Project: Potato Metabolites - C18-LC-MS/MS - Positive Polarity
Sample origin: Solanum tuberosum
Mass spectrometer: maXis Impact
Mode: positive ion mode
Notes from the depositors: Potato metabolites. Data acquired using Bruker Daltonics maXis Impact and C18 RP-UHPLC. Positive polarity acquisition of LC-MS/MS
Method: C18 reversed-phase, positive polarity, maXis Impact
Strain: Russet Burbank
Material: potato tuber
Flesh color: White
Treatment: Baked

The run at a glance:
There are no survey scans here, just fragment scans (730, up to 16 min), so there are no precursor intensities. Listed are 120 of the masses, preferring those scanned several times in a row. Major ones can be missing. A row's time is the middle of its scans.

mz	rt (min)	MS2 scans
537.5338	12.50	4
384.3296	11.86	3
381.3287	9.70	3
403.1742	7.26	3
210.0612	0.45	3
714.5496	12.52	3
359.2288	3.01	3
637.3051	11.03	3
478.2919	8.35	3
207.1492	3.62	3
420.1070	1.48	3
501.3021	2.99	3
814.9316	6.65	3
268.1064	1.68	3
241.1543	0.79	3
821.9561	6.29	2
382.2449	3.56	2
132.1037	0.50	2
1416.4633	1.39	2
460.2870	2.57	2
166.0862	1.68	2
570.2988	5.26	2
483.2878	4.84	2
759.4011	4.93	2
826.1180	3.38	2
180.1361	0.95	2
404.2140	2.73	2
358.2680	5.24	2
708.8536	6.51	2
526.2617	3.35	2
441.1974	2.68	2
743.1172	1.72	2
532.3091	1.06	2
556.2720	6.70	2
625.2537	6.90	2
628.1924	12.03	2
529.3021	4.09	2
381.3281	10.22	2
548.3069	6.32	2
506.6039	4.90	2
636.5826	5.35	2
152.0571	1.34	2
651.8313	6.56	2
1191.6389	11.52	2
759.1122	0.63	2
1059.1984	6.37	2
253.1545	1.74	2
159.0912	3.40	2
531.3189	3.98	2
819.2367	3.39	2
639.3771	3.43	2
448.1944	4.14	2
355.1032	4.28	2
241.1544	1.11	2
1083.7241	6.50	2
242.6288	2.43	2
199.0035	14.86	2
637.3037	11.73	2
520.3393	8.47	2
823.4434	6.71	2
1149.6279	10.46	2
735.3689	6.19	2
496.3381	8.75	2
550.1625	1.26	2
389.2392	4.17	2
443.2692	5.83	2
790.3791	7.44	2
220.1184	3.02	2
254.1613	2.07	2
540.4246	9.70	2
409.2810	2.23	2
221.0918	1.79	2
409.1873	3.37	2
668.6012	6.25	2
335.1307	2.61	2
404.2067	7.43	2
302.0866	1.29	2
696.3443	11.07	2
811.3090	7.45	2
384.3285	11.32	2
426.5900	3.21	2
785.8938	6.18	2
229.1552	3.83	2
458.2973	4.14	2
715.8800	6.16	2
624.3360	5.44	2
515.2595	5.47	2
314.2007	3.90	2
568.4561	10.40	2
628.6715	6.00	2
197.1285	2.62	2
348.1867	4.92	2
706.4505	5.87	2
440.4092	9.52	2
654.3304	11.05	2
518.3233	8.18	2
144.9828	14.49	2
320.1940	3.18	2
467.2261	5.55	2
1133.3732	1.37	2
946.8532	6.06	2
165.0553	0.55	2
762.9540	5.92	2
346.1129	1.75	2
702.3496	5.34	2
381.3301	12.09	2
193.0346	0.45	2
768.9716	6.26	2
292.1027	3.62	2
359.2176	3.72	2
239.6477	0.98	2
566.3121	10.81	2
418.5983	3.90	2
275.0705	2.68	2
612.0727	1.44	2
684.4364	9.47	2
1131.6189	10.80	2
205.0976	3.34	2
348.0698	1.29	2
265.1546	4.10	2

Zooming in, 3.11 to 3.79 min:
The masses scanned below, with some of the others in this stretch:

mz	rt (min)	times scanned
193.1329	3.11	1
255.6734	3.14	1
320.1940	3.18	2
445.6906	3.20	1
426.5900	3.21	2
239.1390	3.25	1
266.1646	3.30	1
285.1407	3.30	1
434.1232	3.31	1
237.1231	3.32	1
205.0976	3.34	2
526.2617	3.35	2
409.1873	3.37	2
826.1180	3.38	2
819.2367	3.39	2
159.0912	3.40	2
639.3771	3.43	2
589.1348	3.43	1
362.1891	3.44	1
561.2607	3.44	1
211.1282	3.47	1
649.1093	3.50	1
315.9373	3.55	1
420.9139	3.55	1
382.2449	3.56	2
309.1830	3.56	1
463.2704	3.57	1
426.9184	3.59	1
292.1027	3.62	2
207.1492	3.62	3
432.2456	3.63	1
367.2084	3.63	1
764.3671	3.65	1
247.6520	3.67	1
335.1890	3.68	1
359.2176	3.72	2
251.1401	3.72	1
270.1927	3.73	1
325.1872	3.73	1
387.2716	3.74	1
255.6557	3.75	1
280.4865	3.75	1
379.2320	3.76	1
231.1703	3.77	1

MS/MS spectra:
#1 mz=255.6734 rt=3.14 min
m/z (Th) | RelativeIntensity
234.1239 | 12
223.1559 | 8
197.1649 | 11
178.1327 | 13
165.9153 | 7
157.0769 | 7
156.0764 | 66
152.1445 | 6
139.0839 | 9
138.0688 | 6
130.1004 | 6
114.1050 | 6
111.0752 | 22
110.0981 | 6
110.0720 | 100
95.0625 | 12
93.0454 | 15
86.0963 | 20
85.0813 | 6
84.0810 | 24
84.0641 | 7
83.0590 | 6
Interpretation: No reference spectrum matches. Formula: undetermined.

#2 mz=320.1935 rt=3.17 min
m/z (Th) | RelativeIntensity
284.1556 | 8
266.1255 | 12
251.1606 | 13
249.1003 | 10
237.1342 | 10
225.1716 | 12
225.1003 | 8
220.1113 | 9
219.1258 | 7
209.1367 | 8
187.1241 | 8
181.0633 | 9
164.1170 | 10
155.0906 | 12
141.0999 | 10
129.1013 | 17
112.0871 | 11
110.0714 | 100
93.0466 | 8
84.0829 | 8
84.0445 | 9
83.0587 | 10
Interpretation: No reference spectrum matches. Formula: undetermined. By mass alone: 84.0445 C4H6NO+.

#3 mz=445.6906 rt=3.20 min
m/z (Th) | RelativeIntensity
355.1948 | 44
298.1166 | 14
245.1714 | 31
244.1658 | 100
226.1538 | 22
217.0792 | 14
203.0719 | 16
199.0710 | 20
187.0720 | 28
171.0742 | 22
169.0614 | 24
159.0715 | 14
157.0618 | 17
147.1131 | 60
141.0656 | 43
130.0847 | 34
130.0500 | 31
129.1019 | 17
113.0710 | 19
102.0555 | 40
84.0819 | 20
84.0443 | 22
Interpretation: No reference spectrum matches. Formula: undetermined. By mass alone: 130.0500 C5H8NO3+, 113.0710 C5H9N2O+, 102.0555 C4H8NO2+, 84.0819 C5H10N+, 84.0443 C4H6NO+.

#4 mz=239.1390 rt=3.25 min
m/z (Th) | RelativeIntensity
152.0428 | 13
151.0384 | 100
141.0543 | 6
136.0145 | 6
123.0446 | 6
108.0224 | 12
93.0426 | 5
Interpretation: Best ion formula, uncertain: C12H19N2O3+. Estimated probability 0.70.
Peak assignments: 123.0446 C7H7O2+ | 141.0543 C7H9O3+ (C5H10N2 lost) | 151.0384 C8H7O3+ (C4H12N2 lost)

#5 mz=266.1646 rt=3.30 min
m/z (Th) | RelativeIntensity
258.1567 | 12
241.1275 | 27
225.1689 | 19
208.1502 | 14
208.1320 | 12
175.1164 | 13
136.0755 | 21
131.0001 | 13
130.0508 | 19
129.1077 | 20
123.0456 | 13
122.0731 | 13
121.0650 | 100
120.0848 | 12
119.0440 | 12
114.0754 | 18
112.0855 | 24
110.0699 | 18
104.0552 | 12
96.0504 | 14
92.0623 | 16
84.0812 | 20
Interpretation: Best ion formula, uncertain: C17H20N3+. Much of the strong signal is not assigned to this ion.

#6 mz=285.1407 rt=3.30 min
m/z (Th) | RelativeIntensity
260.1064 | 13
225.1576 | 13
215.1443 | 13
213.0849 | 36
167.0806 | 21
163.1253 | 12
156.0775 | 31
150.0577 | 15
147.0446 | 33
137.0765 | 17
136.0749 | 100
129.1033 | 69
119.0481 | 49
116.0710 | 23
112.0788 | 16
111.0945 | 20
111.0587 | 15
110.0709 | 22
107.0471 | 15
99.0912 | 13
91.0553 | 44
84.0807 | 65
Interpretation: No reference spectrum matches. Formula: undetermined. By mass alone: 116.0710 C5H10NO2+, 99.0912 C5H11N2+, 91.0553 C7H7+, 84.0807 C5H10N+.

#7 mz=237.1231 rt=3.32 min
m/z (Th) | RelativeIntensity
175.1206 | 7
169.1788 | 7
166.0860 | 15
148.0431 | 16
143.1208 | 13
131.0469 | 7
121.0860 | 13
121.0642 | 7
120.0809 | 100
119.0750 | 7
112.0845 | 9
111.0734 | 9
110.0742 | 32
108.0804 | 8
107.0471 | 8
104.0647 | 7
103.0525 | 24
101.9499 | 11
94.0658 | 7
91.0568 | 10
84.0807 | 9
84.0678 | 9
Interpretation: Ion C12H17N2O3+, likely [M+H]+ of C12H16N2O3; structure open. Estimated probability 0.79. Class: Carboxylic acids and derivatives.
Peak assignments: 84.0807 C5H10N+ | 94.0658 C6H8N+ | 108.0804 C7H10N+ | 121.0642 C8H9O+ | 166.0860 C9H12NO2+ (C3H5NO lost)
Chance of each structure for C12H16N2O3 [M+H]+: beta-Ala-Phe, NCCC(=O)NC(Cc1ccccc1)C(=O)O: 15% | Ala-phe, CC(N)C(=O)NC(Cc1ccccc1)C(=O)O: 5% | something else: 80%

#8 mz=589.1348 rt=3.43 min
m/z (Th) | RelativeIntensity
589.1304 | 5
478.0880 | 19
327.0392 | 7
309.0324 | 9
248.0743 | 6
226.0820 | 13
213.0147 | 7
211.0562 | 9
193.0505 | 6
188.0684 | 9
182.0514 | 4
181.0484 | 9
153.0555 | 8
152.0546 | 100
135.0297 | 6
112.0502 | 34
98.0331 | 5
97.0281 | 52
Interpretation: Tentatively Nc1ccn(C2OC(COP(=O)(O)OC3C(CO)OC(n4cnc5c(=O)[nH]c(N)nc54)C3O)C(O)C2O)c(=O)n1 or a related isomer (C19H25N8O12P, [M+H]+). Estimated probability 0.52.
Peak assignments: 97.0281 C5H5O2+ | 112.0502 C4H6N3O+ | 152.0546 C4H10NO5+
Chance of each structure for C19H25N8O12P [M+H]+: Nc1ccn(C2OC(COP(=O)(O)OC3C(CO)OC(n4cnc5c(=O)[nH]c(N)nc54)C3O)C(O)C2O)c(=O)n1: 14% | N=c1ccn(C2OC(CO)C(O)C2OP(=O)(O)OCC2OC(n3cnc4c(O)nc(=N)[nH]c43)C(O)C2O)c(O)n1: 12% | Nc1ccn(C2OC(CO)C(OP(=O)(O)OCC3OC(n4cnc5c(=O)[nH]c(N)nc54)C(O)C3O)C2O)c(=O)n1: 6% | something else: 68%

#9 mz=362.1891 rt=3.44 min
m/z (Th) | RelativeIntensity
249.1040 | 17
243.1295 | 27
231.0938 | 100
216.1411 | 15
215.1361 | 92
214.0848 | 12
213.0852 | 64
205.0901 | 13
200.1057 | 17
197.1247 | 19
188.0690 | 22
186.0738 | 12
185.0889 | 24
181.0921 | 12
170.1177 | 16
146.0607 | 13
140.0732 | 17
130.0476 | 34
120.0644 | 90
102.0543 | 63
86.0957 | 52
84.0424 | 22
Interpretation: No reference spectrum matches. Formula: undetermined. By mass alone: 120.0644 C4H10NO3+, 102.0543 C4H8NO2+, 86.0957 C5H12N+.

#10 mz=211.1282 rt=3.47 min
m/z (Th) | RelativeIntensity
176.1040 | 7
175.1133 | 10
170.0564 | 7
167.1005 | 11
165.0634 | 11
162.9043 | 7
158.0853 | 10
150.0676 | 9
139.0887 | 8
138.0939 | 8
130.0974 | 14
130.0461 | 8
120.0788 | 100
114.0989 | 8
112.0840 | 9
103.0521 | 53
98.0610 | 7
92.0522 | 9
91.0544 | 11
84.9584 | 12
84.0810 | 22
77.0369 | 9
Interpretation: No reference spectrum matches. Formula: undetermined. By mass alone: 91.0544 C7H7+, 84.0810 C5H10N+.

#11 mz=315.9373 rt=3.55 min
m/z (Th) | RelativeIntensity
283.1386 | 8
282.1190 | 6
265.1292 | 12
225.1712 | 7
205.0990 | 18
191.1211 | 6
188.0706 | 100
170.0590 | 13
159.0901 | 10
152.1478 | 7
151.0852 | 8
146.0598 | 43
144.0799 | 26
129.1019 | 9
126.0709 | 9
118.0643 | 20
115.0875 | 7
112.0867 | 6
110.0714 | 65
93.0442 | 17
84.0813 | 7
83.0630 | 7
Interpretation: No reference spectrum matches. Formula: undetermined. By mass alone: 115.0875 C5H11N2O+, 84.0813 C5H10N+.

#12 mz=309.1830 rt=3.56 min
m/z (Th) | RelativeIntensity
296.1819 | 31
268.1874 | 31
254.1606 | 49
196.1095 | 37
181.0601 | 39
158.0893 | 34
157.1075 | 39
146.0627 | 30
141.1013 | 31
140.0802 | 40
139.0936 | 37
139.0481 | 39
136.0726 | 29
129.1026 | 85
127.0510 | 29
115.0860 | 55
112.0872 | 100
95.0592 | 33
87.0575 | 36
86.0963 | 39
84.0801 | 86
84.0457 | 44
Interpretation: Best ion formula, uncertain: C16H25N2O4+. This spectrum alone may not be enough to confirm it. Estimated probability 0.68.
Peak assignments: 84.0457 C4H6NO+ | 84.0801 C5H10N+ | 86.0963 C5H12N+ | 95.0592 C5H7N2+ | 115.0860 C5H11N2O+ | 127.0510 C5H7N2O2+ | 141.1013 C7H13N2O+ | 181.0601 C8H9N2O3+

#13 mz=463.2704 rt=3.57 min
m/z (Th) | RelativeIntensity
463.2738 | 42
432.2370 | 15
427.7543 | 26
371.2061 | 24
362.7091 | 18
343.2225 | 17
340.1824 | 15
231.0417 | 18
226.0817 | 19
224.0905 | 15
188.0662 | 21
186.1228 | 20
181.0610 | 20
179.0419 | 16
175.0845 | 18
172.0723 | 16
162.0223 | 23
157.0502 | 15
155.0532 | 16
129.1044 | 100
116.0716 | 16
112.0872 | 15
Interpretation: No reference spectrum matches. Formula: undetermined. By mass alone: 116.0716 C5H10NO2+.

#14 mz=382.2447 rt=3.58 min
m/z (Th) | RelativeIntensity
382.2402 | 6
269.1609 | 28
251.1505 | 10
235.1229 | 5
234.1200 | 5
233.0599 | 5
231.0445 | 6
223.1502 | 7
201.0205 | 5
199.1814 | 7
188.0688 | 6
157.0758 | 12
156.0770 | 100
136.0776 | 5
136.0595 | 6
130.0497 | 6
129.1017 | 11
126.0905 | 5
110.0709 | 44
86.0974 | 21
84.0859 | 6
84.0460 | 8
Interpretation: Best ion formula, uncertain: C18H32N5O4+. Estimated probability 0.58.
Peak assignments: 86.0974 C5H12N+ | 110.0709 C5H8N3+ | 126.0905 C7H12NO+ | 130.0497 C5H8NO3+ | 156.0770 C6H10N3O2+ | 157.0758 C10H9N2+ | 199.1814 C11H23N2O+ | 234.1200 C7H16N5O4+ | 235.1229 C16H15N2+ | 251.1505 C12H19N4O2+ | 269.1609 C12H21N4O3+
Chance of each structure for C18H31N5O4 [M+H]+: CCC(C)C(N)C(=O)NC(C(=O)NC(Cc1cnc[nH]1)C(=O)O)C(C)CC: 14% | CCC(C)C(N)C(=O)NC(CC(C)C)C(=O)NC(Cc1cnc[nH]1)C(=O)O: 11% | CC(C)CC(N)C(=O)NC(CC(C)C)C(=O)NC(Cc1cnc[nH]1)C(=O)O: 8% | CCC(C)C(NC(=O)C(N)CC(C)C)C(=O)NC(Cc1cnc[nH]1)C(=O)O: 4% | something else: 63%

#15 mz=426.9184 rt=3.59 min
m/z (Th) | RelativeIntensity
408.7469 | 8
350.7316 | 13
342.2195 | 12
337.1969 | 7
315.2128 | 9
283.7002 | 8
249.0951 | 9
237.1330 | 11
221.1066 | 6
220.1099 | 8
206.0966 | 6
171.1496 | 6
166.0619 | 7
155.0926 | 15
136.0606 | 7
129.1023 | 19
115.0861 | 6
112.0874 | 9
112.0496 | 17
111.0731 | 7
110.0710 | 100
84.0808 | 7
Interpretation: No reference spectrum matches. Formula: undetermined. By mass alone: 115.0861 C5H11N2O+, 112.0496 C4H6N3O+, 84.0808 C5H10N+.

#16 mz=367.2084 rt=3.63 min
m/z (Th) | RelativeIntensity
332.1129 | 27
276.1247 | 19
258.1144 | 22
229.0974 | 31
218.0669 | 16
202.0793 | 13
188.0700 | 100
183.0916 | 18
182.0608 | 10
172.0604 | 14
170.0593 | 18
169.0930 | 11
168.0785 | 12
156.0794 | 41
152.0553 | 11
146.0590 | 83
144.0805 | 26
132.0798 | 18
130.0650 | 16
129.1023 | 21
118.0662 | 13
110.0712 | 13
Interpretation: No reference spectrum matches. Formula: undetermined. By mass alone: 130.0650 C9H8N+, 118.0662 C8H8N+.

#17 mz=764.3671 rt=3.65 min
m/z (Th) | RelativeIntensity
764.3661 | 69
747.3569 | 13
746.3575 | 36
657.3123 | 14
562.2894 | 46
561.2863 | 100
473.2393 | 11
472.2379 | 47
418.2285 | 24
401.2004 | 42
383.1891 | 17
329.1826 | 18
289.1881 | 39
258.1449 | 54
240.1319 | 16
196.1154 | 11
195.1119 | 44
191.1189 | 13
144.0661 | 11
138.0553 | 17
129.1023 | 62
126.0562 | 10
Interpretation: Tentatively CC(=O)NC1C(O)OC(CO)C(O)C1OC(C)C(=O)NC(C)C(=O)NC(CCC(=O)NC(CCCCN)C(=O)NC(C)C(=O)NC(C)C(=O)O)C(=O)O or a related isomer (C31H53N7O15, [M+H]+). Estimated probability 0.60. Class: Polypeptides.
Peak assignments: 126.0562 C6H8NO2+ | 138.0553 C7H8NO2+ | 144.0661 C6H10NO3+ | 191.1189 C11H15N2O+ | 195.1119 C10H15N2O2+ | 289.1881 C12H25N4O4+ | 657.3123 C28H45N6O12+ | 746.3575 C31H52N7O14+ (H2O lost) | 764.3661 C31H54N7O15+ (precursor)

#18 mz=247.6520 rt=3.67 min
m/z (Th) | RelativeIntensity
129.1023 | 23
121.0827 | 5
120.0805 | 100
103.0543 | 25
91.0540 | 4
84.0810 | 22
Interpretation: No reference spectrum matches. Formula: undetermined.

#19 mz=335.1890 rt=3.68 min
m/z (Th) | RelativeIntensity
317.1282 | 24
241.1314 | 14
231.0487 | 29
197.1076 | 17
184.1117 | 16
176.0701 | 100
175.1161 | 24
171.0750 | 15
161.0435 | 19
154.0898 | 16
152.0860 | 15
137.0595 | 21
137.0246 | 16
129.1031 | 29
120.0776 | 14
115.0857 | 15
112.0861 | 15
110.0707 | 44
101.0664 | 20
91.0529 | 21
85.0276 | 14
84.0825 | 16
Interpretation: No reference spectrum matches. Formula: undetermined. By mass alone: 115.0857 C5H11N2O+.

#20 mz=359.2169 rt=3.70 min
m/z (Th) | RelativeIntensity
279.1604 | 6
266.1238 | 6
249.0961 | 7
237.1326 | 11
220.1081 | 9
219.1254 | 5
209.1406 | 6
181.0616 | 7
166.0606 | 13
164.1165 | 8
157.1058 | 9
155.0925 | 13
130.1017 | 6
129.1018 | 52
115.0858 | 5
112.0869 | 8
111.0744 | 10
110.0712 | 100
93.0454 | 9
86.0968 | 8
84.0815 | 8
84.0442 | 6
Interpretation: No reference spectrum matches. Formula: undetermined. By mass alone: 115.0858 C5H11N2O+, 86.0968 C5H12N+, 84.0815 C5H10N+, 84.0442 C4H6NO+.

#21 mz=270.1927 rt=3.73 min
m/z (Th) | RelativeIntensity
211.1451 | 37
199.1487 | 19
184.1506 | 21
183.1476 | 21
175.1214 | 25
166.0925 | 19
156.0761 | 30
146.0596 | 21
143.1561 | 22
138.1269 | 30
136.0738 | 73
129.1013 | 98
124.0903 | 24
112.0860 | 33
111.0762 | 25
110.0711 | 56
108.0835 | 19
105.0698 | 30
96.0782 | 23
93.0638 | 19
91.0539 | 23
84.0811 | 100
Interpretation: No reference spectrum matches. Formula: undetermined. By mass alone: 105.0698 C8H9+, 84.0811 C5H10N+.

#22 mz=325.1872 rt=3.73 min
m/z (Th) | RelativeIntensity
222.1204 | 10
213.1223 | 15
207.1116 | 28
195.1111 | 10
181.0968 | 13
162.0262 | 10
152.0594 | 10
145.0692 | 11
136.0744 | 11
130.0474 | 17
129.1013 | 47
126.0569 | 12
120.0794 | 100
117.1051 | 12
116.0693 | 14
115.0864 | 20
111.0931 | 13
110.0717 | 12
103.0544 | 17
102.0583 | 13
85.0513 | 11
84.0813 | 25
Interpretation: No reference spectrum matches. Tentative formulas, best first: C15H25N4O4+, score 0.10. By mass alone: 115.0864 C5H11N2O+, 111.0931 C6H11N2+, 103.0544 C8H7+, 84.0813 C5H10N+.

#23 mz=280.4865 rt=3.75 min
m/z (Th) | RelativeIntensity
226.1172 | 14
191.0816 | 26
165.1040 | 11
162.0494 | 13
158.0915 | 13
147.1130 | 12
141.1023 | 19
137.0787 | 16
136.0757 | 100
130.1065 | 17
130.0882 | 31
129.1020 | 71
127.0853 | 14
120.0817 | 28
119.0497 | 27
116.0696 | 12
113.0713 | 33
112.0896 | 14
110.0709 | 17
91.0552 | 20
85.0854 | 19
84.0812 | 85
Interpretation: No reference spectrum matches. Formula: undetermined.

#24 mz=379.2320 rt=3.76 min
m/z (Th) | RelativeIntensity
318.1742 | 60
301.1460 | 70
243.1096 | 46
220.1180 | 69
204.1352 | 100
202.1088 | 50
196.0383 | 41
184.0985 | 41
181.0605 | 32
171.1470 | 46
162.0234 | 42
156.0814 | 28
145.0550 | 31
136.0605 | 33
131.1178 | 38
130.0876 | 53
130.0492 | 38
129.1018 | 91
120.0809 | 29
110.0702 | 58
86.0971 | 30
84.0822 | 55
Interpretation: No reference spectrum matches. Formula: undetermined. By mass alone: 156.0814 C11H10N+, 130.0876 C6H12NO2+, 86.0971 C5H12N+.

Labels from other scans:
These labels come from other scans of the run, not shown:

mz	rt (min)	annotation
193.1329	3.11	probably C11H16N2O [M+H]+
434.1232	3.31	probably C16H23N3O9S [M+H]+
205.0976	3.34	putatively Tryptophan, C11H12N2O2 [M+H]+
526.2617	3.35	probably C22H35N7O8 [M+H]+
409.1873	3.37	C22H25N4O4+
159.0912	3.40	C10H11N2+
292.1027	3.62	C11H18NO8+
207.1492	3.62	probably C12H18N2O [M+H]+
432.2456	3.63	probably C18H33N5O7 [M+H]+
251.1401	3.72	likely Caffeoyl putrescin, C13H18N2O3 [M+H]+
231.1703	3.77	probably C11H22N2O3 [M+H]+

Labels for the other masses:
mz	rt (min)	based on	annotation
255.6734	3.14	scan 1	no label
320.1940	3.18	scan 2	no label
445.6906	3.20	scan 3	no label
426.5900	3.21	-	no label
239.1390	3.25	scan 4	tentatively C12H19N2O3+
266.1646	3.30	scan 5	tentatively C17H20N3+ (the spectrum may be mixed)
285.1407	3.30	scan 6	no label
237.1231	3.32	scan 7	probably C12H16N2O3 [M+H]+
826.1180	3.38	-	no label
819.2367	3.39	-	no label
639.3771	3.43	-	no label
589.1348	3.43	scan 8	tentatively Nc1ccn(C2OC(COP(=O)(O)OC3C(CO)OC(n4cnc5c(=O)[nH]c(N)nc54)C3O)C(O)C2O)c(=O)n1 or an isomer, C19H25N8O12P [M+H]+
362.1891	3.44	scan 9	no label
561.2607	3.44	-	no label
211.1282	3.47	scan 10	no label
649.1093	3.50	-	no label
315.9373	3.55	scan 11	no label
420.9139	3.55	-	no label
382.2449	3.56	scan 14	tentatively C18H32N5O4+
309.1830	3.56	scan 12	tentatively C16H25N2O4+
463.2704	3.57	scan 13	no label
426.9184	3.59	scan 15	no label
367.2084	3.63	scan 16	no label
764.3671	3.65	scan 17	tentatively CC(=O)NC1C(O)OC(CO)C(O)C1OC(C)C(=O)NC(C)C(=O)NC(CCC(=O)NC(CCCCN)C(=O)NC(C)C(=O)NC(C)C(=O)O)C(=O)O or an isomer, C31H53N7O15 [M+H]+
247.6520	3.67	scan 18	no label
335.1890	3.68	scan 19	no label
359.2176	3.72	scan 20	no label
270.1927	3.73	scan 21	no label
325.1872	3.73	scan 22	no label
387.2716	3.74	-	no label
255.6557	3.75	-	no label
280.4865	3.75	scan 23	no label
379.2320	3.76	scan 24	no label